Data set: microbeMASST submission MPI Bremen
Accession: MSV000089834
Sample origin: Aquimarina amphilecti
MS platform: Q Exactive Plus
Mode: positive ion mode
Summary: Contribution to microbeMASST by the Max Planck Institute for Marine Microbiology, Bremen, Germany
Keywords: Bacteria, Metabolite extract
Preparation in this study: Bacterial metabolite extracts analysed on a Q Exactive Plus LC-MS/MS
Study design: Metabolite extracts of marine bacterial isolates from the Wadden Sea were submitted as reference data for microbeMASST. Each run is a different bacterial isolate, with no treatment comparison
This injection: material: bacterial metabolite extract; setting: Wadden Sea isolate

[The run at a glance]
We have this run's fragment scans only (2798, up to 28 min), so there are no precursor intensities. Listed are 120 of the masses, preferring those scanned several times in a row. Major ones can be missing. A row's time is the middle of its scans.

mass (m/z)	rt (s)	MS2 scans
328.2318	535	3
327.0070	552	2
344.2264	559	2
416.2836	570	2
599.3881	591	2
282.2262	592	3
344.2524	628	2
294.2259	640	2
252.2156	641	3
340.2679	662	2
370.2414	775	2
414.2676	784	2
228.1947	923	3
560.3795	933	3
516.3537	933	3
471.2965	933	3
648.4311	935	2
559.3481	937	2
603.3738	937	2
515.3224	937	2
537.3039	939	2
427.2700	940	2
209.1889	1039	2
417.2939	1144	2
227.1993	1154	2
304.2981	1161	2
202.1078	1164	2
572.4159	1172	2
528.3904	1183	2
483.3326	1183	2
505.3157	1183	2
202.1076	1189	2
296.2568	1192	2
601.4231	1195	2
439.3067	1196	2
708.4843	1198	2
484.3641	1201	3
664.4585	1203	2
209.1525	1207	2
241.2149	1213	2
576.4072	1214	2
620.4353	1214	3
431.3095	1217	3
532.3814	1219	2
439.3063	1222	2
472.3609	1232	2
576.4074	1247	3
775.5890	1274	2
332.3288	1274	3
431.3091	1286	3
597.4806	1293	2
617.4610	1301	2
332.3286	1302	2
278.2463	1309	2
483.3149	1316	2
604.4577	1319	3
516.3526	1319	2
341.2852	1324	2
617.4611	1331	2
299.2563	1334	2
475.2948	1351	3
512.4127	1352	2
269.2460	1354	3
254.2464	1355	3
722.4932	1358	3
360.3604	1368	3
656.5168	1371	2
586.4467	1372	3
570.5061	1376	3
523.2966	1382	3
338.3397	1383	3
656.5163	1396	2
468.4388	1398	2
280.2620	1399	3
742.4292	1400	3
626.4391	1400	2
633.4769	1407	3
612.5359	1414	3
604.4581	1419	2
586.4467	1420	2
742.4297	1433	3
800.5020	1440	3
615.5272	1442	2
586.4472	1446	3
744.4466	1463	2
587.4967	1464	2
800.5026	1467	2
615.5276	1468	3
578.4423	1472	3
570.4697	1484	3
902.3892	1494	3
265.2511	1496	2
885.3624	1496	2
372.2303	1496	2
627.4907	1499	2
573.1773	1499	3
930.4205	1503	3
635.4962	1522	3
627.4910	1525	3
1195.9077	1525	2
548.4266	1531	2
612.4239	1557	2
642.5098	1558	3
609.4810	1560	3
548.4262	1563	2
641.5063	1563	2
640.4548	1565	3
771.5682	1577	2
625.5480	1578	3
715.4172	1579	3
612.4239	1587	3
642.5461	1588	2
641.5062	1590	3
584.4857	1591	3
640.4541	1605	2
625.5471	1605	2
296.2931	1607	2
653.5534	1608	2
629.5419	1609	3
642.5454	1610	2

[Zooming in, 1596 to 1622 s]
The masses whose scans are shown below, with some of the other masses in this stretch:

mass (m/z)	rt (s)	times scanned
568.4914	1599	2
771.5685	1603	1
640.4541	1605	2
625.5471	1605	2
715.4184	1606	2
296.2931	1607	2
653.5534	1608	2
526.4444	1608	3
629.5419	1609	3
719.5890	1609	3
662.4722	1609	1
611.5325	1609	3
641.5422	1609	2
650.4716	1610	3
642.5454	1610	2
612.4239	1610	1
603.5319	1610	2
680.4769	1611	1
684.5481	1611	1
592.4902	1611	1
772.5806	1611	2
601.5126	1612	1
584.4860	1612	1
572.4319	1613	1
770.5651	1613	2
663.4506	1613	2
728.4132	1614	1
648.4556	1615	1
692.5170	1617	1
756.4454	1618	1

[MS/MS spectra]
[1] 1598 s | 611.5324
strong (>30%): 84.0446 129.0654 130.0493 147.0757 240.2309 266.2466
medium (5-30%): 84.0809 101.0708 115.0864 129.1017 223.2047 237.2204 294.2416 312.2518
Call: Likely (3-(tetradecanoyloxy)hexadecanoyl)lysine, CCCCCCCCCCCCCC(=O)OC(CCCCCCCCCCCCC)CC(=O)NC(CCCCN)C(=O)O or a close isomer (C36H70N2O5, [M+H]+).
Assigned peaks:
  m/z 312.2518 C18H34NO3+
  m/z 294.2416 C18H32NO2+
  m/z 266.2466 C17H32NO+
  m/z 240.2309 C15H30NO+
  m/z 237.2204 C16H29O+
  m/z 223.2047 C15H27O+
  m/z 147.0757 C5H11N2O3+
  m/z 130.0493 C5H8NO3+
  m/z 129.1017 C6H13N2O+
  m/z 129.0654 C5H9N2O2+
  m/z 115.0864 C5H11N2O+
  m/z 101.0708 C4H9N2O+
  m/z 84.0809 C5H10N+
  m/z 84.0446 C4H6NO+

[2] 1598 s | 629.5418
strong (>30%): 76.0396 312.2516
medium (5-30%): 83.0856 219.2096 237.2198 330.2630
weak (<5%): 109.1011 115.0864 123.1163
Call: Fragments with one fitting formula: 83.0856 C6H11+, 76.0396 C2H6NO2+. Tentative formulas, best first: C36H73N2O6+, score 0.34.

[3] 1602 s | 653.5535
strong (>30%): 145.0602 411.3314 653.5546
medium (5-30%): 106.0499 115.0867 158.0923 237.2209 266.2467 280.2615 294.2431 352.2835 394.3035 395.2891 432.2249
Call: Ion C37H73N4O5+, likely [M+H]+ of C37H72N4O5; structure open. This scan alone may not settle the call.
Assigned peaks:
  m/z 653.5546 precursor
  m/z 411.3314 C22H43N4O3+
  m/z 395.2891 C22H39N2O4+
  m/z 352.2835 C21H38NO3+
  m/z 294.2431 C18H32NO2+
  m/z 266.2467 C17H32NO+
  m/z 237.2209 C16H29O+
  m/z 158.0923 C6H12N3O2+
  m/z 145.0602 C5H9N2O3+
  m/z 115.0867 C5H11N2O+
  m/z 106.0499 C3H8NO3+

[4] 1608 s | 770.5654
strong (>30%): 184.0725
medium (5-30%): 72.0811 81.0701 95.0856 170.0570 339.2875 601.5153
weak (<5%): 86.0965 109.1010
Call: Composition C43H81NO8P+; not identified further.
Assigned peaks:
  m/z 339.2875 C21H39O3+
  m/z 184.0725 C5H15NO4P+
  m/z 170.0570 C4H13NO4P+
  m/z 109.1010 C8H13+
  m/z 95.0856 C7H11+
  m/z 86.0965 C5H12N+
  m/z 81.0701 C6H9+
  m/z 72.0811 C4H10N+

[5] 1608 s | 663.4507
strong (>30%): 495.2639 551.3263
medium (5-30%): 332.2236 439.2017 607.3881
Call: Putatively Tris(2,4-di-tert-butylphenyl)phosphate (C42H63O4P, [M+H]+): c1(C(C)(C)C)ccc(OP(=O)(Oc2ccc(C(C)(C)C)cc2C(C)(C)C)Oc2ccc(C(C)(C)C)cc2C(C)(C)C)c(C(C)(C)C)c1.
Assigned peaks:
  m/z 607.3881 C38H56O4P+
  m/z 551.3263 C34H48O4P+
  m/z 495.2639 C30H40O4P+
  m/z 439.2017 C26H32O4P+

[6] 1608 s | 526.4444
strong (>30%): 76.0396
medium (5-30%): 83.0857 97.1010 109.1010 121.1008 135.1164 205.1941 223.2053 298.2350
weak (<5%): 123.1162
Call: Ion C31H60NO5+, likely [M+H]+ of C31H59NO5; structure open.
Assigned peaks:
  m/z 223.2053 C15H27O+
  m/z 205.1941 C15H25+
  m/z 135.1164 C10H15+
  m/z 123.1162 C9H15+
  m/z 121.1008 C9H13+
  m/z 109.1010 C8H13+
  m/z 97.1010 C7H13+
  m/z 83.0857 C6H11+
  m/z 76.0396 C2H6NO2+
Structure candidates for C31H59NO5 [M+H]+, most likely first:
  2-(8-tetradecanoyloxypentadecanoylamino)acetic acid, CCCCCCCCCCCCCC(=O)OC(CCCCCCC)CCCCCCC(=O)NCC(=O)O: 0.15
  2-(8-pentadecanoyloxytetradecanoylamino)acetic acid, CCCCCCCCCCCCCCC(=O)OC(CCCCCC)CCCCCCC(=O)NCC(=O)O: 0.06
  CC(C)CCCCCCCCCCC(=O)OC(CCCCCCCCCC(C)C)CC(=O)NCC(=O)O (in silico): 0.03
  not listed: 0.76

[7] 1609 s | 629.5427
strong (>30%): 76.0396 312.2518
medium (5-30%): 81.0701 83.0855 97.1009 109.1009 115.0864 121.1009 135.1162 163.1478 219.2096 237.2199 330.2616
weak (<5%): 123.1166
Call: Composition C36H73N2O6+; not identified further. Another ion of the same compound would help confirm this.
Assigned peaks:
  m/z 312.2518 C18H34NO3+
  m/z 219.2096 C16H27+
  m/z 163.1478 C12H19+
  m/z 135.1162 C10H15+
  m/z 123.1166 C9H15+
  m/z 121.1009 C9H13+
  m/z 115.0864 C5H11N2O+
  m/z 109.1009 C8H13+
  m/z 97.1009 C7H13+
  m/z 83.0855 C6H11+
  m/z 81.0701 C6H9+
  m/z 76.0396 C2H6NO2+

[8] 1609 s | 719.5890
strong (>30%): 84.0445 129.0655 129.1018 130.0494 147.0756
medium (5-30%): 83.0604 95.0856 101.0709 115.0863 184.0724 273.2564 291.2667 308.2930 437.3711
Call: Tentative composition C41H80N2NaO6+. Another ion of the same compound would help confirm this.
Assigned peaks:
  m/z 437.3711 C24H50N2NaO3+
  m/z 308.2930 C18H39NNaO+
  m/z 291.2667 C20H35O+
  m/z 273.2564 C20H33+
  m/z 147.0756 C5H11N2O3+
  m/z 130.0494 C5H8NO3+
  m/z 129.1018 C6H13N2O+
  m/z 129.0655 C5H9N2O2+
  m/z 115.0863 C5H11N2O+
  m/z 101.0709 C4H9N2O+
  m/z 95.0856 C7H11+
  m/z 84.0445 C4H6NO+
  m/z 83.0604 C4H7N2+

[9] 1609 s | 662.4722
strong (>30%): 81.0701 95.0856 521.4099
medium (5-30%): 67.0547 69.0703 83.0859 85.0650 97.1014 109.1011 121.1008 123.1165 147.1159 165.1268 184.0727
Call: Composition C35H69NO8P+; not identified further.
Assigned peaks:
  m/z 521.4099 C32H58O3P+
  m/z 184.0727 C5H15NO4P+
  m/z 165.1268 C11H17O+
  m/z 147.1159 C11H15+
  m/z 123.1165 C9H15+
  m/z 121.1008 C9H13+
  m/z 109.1011 C8H13+
  m/z 97.1014 C7H13+
  m/z 95.0856 C7H11+
  m/z 85.0650 C5H9O+
  m/z 83.0859 C6H11+
  m/z 81.0701 C6H9+
  m/z 69.0703 C5H9+
  m/z 67.0547 C5H7+

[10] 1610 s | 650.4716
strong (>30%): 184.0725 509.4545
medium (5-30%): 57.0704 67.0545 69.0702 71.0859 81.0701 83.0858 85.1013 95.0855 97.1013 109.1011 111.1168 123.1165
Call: Composition C34H69NO8P+; not identified further.
Assigned peaks:
  m/z 509.4545 C32H61O4+
  m/z 184.0725 C5H15NO4P+
  m/z 123.1165 C9H15+
  m/z 111.1168 C8H15+
  m/z 109.1011 C8H13+
  m/z 97.1013 C7H13+
  m/z 95.0855 C7H11+
  m/z 85.1013 C6H13+
  m/z 83.0858 C6H11+
  m/z 81.0701 C6H9+
  m/z 71.0859 C5H11+
  m/z 69.0702 C5H9+
  m/z 67.0545 C5H7+
  m/z 57.0704 C4H9+

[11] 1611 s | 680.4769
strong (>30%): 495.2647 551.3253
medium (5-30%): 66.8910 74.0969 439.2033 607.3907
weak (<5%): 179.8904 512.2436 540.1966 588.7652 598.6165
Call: Composition C42H67NO4P+; not identified further. Another ion of the same compound would help confirm this.
Assigned peaks:
  m/z 607.3907 C38H56O4P+
  m/z 495.2647 C30H40O4P+
  m/z 439.2033 C26H32O4P+

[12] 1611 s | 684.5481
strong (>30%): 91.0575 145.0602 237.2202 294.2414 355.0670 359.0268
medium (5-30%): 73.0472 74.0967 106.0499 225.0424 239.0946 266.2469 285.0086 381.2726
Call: Composition C38H74N3O7+; not identified further.
Assigned peaks:
  m/z 294.2414 C18H32NO2+
  m/z 266.2469 C17H32NO+
  m/z 239.0946 C15H13NO2+•
  m/z 237.2202 C16H29O+
  m/z 145.0602 C5H9N2O3+
  m/z 106.0499 C3H8NO3+
  m/z 74.0967 C4H12N+

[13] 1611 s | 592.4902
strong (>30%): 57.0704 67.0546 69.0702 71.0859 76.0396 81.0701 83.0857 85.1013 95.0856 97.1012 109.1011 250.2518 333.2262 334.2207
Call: Tentative composition C36H66NO5+.
Assigned peaks:
  m/z 250.2518 C17H32N+
  m/z 109.1011 C8H13+
  m/z 97.1012 C7H13+
  m/z 95.0856 C7H11+
  m/z 85.1013 C6H13+
  m/z 83.0857 C6H11+
  m/z 81.0701 C6H9+
  m/z 76.0396 C2H6NO2+
  m/z 71.0859 C5H11+
  m/z 69.0702 C5H9+
  m/z 67.0546 C5H7+
  m/z 57.0704 C4H9+
Structure candidates for C36H65NO5 [M+H]+, most likely first:
  CCCCCC=CCC=CCCCCCCCCCCCC(=O)OC(CCCCC)CCCCCC(=O)NCC(=O)O: 0.12
  CCCCCC=CCC=CCCCCCCCCCC(=O)OC(CCCCCC)CCCCCCC(=O)NCC(=O)O: 0.10
  CCCCCCC=CCC=CCCCCCCCCCC(=O)OC(CCCCCC)CCCCCC(=O)NCC(=O)O: 0.07
  CCCCCC=CCC=CCCCCCCCC(=O)OC(CCCCCCCC)CCCCCCC(=O)NCC(=O)O: 0.07
  CCCCCCC=CCC=CCCCCCCCC(=O)OC(CCCCCCC)CCCCCCC(=O)NCC(=O)O: 0.04
  not listed: 0.60

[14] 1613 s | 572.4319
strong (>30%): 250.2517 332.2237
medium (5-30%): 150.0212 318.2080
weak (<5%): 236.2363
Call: Composition C32H62NO5S+; not identified further. Class: Fatty Acyls.
Assigned peaks:
  m/z 332.2237 C17H34NO3S+
  m/z 318.2080 C16H32NO3S+
  m/z 250.2517 C17H32N+
  m/z 236.2363 C16H30N+
  m/z 150.0212 C4H8NO3S+
Structure candidates, most likely first:
  CCCCCC=CCCCCCCCC(=O)NC(CS(=O)(=O)O)C(O)C=CCCCCCCCCCCCC as [M+H]+: 0.28
  CC(C)CCCCCCCCCC=CC(O)C(CS(=O)(=O)O)NC(=O)C(O)CCCCCCCCCCC(C)C as [M+H-H2O]+: 0.09
  not listed: 0.63

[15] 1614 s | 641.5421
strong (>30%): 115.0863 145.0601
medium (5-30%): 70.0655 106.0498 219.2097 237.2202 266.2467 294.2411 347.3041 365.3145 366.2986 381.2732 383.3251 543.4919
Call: Ion C37H73N2O6+, likely [M+H]+ of C37H72N2O6; structure open. This scan alone may not settle the call.
Assigned peaks:
  m/z 383.3251 C22H43N2O3+
  m/z 366.2986 C22H40NO3+
  m/z 365.3145 C22H41N2O2+
  m/z 347.3041 C22H39N2O+
  m/z 266.2467 C17H32NO+
  m/z 237.2202 C16H29O+
  m/z 219.2097 C16H27+
  m/z 145.0601 C5H9N2O3+
  m/z 115.0863 C5H11N2O+
  m/z 106.0498 C3H8NO3+
  m/z 70.0655 C4H8N+

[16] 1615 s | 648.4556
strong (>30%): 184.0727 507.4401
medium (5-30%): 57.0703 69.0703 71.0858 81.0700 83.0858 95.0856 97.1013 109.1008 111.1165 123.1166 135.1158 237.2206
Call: Composition C34H67NO8P+; not identified further. Class: Glycerophospholipids.
Assigned peaks:
  m/z 507.4401 C32H59O4+
  m/z 237.2206 C16H29O+
  m/z 184.0727 C5H15NO4P+
  m/z 135.1158 C10H15+
  m/z 123.1166 C9H15+
  m/z 111.1165 C8H15+
  m/z 109.1008 C8H13+
  m/z 97.1013 C7H13+
  m/z 95.0856 C7H11+
  m/z 83.0858 C6H11+
  m/z 81.0700 C6H9+
  m/z 71.0858 C5H11+
  m/z 69.0703 C5H9+
  m/z 57.0703 C4H9+

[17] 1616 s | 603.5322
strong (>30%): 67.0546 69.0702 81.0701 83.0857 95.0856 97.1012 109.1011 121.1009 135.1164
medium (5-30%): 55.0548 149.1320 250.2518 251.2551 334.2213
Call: Ion C39H71O4+, likely [M+H-H2O]+ of C39H72O5; structure open. Class: Glycerolipids.
Assigned peaks:
  m/z 149.1320 C11H17+
  m/z 135.1164 C10H15+
  m/z 121.1009 C9H13+
  m/z 109.1011 C8H13+
  m/z 97.1012 C7H13+
  m/z 95.0856 C7H11+
  m/z 83.0857 C6H11+
  m/z 81.0701 C6H9+
  m/z 69.0702 C5H9+
  m/z 67.0546 C5H7+
  m/z 55.0548 C4H7+

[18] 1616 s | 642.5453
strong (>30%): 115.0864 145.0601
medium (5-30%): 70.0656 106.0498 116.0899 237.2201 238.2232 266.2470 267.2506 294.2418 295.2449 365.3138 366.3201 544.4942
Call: Ion C37H73N2O6+, likely [M+H]+ of C37H72N2O6; structure open. The selected precursor is its M+1 isotope peak.

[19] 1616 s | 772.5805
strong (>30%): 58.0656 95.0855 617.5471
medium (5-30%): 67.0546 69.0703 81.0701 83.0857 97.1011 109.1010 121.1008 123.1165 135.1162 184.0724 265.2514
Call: [M+H]+ of PE 38:2, C43H82NO8P.
Assigned peaks:
  m/z 617.5471 C40H73O4+
  m/z 265.2514 C18H33O+
  m/z 184.0724 C5H15NO4P+
  m/z 135.1162 C10H15+
  m/z 123.1165 C9H15+
  m/z 121.1008 C9H13+
  m/z 109.1010 C8H13+
  m/z 97.1011 C7H13+
  m/z 95.0855 C7H11+
  m/z 83.0857 C6H11+
  m/z 81.0701 C6H9+
  m/z 69.0703 C5H9+
  m/z 67.0546 C5H7+
  m/z 58.0656 C3H8N+

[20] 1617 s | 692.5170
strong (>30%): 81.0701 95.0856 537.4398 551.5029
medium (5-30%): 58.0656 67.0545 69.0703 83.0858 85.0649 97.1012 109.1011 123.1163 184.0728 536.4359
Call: Composition C37H75NO8P+; not identified further.
Assigned peaks:
  m/z 551.5029 C35H67O4+
  m/z 537.4398 C32H59NO5+•
  m/z 184.0728 C5H15NO4P+
  m/z 123.1163 C9H15+
  m/z 109.1011 C8H13+
  m/z 97.1012 C7H13+
  m/z 95.0856 C7H11+
  m/z 85.0649 C5H9O+
  m/z 83.0858 C6H11+
  m/z 81.0701 C6H9+
  m/z 69.0703 C5H9+
  m/z 67.0545 C5H7+
  m/z 58.0656 C3H8N+

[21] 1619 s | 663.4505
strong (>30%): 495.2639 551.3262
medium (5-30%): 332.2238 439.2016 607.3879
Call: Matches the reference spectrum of Tris(2,4-di-tert-butylphenyl)phosphate. Formula C42H63O4P, ion [M+H]+, structure CC(C)(C)c1ccc(OP(=O)(Oc2ccc(C(C)(C)C)cc2C(C)(C)C)Oc2ccc(C(C)(C)C)cc2C(C)(C)C)c(C(C)(C)C)c1.
Assigned peaks:
  m/z 607.3879 C38H56O4P+
  m/z 551.3262 C34H48O4P+
  m/z 495.2639 C30H40O4P+
  m/z 439.2016 C26H32O4P+

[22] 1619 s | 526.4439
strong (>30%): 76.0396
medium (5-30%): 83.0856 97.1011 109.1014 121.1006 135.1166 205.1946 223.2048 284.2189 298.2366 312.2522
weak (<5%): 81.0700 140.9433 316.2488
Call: Composition C31H60NO5+; not identified further.
Assigned peaks:
  m/z 316.2488 C17H34NO4+
  m/z 312.2522 C18H34NO3+
  m/z 298.2366 C17H32NO3+
  m/z 223.2048 C15H27O+
  m/z 205.1946 C15H25+
  m/z 135.1166 C10H15+
  m/z 121.1006 C9H13+
  m/z 109.1014 C8H13+
  m/z 97.1011 C7H13+
  m/z 83.0856 C6H11+
  m/z 81.0700 C6H9+
  m/z 76.0396 C2H6NO2+

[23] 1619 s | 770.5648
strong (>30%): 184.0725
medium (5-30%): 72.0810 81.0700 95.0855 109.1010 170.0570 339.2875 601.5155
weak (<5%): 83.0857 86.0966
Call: Composition C43H81NO8P+; not identified further.
Assigned peaks:
  m/z 339.2875 C21H39O3+
  m/z 184.0725 C5H15NO4P+
  m/z 170.0570 C4H13NO4P+
  m/z 109.1010 C8H13+
  m/z 95.0855 C7H11+
  m/z 86.0966 C5H12N+
  m/z 83.0857 C6H11+
  m/z 81.0700 C6H9+
  m/z 72.0810 C4H10N+

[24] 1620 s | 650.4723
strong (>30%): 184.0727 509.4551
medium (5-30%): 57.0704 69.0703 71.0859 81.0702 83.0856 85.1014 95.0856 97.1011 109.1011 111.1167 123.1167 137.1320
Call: Composition C34H69NO8P+; not identified further.
Assigned peaks:
  m/z 509.4551 C32H61O4+
  m/z 184.0727 C5H15NO4P+
  m/z 137.1320 C10H17+
  m/z 123.1167 C9H15+
  m/z 111.1167 C8H15+
  m/z 109.1011 C8H13+
  m/z 97.1011 C7H13+
  m/z 95.0856 C7H11+
  m/z 85.1014 C6H13+
  m/z 83.0856 C6H11+
  m/z 81.0702 C6H9+
  m/z 71.0859 C5H11+
  m/z 69.0703 C5H9+
  m/z 57.0704 C4H9+

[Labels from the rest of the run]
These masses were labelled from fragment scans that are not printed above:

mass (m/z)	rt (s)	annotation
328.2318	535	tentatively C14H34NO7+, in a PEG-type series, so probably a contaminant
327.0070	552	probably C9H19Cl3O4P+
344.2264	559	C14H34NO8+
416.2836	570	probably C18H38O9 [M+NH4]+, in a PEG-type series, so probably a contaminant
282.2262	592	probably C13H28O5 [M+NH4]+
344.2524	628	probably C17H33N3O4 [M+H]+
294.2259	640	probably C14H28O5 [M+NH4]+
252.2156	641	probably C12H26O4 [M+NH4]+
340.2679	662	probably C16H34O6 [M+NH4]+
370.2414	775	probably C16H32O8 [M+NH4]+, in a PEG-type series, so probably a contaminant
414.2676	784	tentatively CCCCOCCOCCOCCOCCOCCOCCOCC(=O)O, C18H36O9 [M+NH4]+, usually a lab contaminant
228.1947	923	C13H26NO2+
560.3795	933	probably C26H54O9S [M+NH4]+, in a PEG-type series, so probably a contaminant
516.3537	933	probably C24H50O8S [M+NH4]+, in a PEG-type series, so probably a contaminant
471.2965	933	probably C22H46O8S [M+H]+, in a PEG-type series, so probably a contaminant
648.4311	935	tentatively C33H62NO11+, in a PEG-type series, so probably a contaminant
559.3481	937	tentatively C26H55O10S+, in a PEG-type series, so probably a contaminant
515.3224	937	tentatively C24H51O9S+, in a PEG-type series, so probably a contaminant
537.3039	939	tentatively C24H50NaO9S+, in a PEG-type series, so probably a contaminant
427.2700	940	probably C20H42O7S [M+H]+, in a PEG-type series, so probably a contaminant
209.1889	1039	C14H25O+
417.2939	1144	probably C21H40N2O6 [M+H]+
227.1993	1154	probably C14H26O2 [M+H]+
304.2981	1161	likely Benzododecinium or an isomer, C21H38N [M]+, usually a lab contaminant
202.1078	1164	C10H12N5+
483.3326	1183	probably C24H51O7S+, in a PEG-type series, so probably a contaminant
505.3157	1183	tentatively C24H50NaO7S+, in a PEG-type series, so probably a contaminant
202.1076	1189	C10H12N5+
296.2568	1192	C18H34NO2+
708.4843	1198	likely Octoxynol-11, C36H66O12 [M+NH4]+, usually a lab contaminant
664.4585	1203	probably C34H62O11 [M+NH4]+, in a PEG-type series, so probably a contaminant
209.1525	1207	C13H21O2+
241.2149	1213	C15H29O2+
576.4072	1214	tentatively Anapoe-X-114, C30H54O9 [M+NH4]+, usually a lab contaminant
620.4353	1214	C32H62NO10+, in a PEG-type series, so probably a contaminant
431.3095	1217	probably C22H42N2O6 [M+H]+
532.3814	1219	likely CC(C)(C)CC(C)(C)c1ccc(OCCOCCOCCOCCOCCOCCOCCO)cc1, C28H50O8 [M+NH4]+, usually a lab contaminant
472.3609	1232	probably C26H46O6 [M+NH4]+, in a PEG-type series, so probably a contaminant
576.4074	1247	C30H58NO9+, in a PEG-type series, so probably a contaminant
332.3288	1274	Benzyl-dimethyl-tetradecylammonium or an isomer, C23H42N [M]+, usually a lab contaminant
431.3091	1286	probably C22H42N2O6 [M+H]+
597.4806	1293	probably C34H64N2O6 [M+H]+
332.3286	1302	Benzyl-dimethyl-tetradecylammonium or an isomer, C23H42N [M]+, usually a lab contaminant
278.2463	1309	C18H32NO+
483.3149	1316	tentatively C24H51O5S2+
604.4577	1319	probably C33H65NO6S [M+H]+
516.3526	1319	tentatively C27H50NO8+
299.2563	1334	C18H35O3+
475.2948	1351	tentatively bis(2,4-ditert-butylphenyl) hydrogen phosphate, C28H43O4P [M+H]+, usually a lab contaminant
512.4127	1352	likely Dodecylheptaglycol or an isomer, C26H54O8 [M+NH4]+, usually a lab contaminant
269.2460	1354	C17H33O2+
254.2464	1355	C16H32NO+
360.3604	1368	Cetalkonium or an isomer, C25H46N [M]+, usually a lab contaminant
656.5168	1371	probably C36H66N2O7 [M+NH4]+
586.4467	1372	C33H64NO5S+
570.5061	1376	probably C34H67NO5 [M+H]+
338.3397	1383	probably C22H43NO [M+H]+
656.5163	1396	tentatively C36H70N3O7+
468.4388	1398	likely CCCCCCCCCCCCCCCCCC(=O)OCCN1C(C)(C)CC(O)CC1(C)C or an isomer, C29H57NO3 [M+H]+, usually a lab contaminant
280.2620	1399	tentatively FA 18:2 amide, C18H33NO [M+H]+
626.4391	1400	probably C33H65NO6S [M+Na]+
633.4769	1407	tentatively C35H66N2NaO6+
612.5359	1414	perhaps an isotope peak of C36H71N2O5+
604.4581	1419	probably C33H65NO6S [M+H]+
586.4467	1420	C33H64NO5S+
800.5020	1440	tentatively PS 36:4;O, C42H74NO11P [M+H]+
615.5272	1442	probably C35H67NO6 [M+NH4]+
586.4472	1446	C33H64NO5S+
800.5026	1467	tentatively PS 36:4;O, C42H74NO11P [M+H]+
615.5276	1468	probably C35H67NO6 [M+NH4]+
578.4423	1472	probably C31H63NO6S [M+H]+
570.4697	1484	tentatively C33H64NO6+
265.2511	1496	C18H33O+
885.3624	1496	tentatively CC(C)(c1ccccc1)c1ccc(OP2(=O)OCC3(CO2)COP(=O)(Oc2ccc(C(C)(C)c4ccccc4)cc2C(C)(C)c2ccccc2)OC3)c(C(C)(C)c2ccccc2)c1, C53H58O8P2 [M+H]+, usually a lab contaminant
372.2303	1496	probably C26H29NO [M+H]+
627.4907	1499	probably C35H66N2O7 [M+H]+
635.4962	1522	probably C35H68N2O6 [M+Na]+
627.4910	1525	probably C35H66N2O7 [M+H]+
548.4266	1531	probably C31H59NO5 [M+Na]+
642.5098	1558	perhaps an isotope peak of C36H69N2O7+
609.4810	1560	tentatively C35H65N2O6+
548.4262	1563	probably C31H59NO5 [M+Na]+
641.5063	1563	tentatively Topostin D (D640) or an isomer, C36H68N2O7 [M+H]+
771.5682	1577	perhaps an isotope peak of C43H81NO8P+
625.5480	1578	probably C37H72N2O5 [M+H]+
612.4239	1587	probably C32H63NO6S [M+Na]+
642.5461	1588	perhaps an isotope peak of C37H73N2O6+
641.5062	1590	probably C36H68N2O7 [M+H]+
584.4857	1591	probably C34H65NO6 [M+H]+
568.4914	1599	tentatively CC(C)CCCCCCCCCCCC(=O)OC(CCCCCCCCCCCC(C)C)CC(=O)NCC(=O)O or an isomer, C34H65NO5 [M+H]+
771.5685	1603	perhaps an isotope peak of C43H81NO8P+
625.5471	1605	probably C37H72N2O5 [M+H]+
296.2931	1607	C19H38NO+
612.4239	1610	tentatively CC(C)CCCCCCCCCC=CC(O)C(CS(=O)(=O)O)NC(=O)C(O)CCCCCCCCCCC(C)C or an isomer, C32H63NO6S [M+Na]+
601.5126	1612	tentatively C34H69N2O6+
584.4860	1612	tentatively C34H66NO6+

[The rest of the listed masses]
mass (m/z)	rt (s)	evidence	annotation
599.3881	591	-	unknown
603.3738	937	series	probably an ethoxylated polymer, in a series with steps of C2H4O
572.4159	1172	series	probably an ethoxylated polymer, in a series with steps of C2H4O
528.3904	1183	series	probably an ethoxylated polymer, in a series with steps of C2H4O
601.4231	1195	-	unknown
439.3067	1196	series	probably an ethoxylated polymer, in a series with steps of C2H4O
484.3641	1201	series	probably an ethoxylated polymer, in a series with steps of C2H4O
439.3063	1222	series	probably an ethoxylated polymer, in a series with steps of C2H4O
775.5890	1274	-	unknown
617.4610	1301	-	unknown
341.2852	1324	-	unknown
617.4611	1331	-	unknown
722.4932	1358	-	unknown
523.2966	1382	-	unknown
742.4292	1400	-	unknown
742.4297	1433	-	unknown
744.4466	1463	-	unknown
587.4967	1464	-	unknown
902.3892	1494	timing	probably [M+NH4]+ of the molecule that gives 885.3624 (C53H58O8P2), usually a lab contaminant
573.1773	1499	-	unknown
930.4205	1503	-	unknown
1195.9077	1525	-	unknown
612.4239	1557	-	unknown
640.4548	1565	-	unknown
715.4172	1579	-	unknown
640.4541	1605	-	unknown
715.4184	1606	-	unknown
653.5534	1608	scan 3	probably C37H72N4O5 [M+H]+
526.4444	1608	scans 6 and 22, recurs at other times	probably C31H59NO5 [M+H]+ (perhaps background, or a peak's tail)
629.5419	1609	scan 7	probably C36H73N2O6+
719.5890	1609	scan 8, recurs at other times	tentatively C41H80N2NaO6+ (perhaps background, or a peak's tail)
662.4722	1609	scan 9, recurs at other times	C35H69NO8P+ (perhaps background, or a peak's tail)
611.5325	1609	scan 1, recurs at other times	likely (3-(tetradecanoyloxy)hexadecanoyl)lysine or an isomer, C36H70N2O5 [M+H]+ (perhaps background, or a peak's tail)
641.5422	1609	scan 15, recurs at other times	probably C37H72N2O6 [M+H]+ (perhaps background, or a peak's tail)
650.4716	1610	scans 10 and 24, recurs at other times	C34H69NO8P+ (perhaps background, or a peak's tail)
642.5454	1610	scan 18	perhaps an isotope peak of C37H73N2O6+
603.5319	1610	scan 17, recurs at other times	probably C39H72O5 [M+H-H2O]+ (perhaps background, or a peak's tail)
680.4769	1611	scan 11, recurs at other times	probably C42H67NO4P+ (perhaps background, or a peak's tail)
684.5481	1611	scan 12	C38H74N3O7+
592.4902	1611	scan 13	tentatively C36H66NO5+
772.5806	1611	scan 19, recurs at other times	PE 38:2, C43H82NO8P [M+H]+ (perhaps background, or a peak's tail)
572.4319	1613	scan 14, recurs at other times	C32H62NO5S+ (perhaps background, or a peak's tail)
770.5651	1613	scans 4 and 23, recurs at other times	C43H81NO8P+ (perhaps background, or a peak's tail)
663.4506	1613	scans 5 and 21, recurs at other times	putatively Tris(2,4-di-tert-butylphenyl)phosphate, C42H63O4P [M+H]+, usually a lab contaminant (perhaps background, or a peak's tail)
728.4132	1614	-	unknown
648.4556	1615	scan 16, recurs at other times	C34H67NO8P+ (perhaps background, or a peak's tail)
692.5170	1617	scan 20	C37H75NO8P+
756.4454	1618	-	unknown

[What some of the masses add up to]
- At 1496 s, 2 masses probably come from one molecule, tentatively CC(C)(c1ccccc1)c1ccc(OP2(=O)OCC3(CO2)COP(=O)(Oc2ccc(C(C)(C)c4ccccc4)cc2C(C)(C)c2ccccc2)OC3)c(C(C)(C)c2ccccc2)c1 (C53H58O8P2), usually a lab contaminant: 885.3624 [M+H]+ and 902.3892 [M+NH4]+.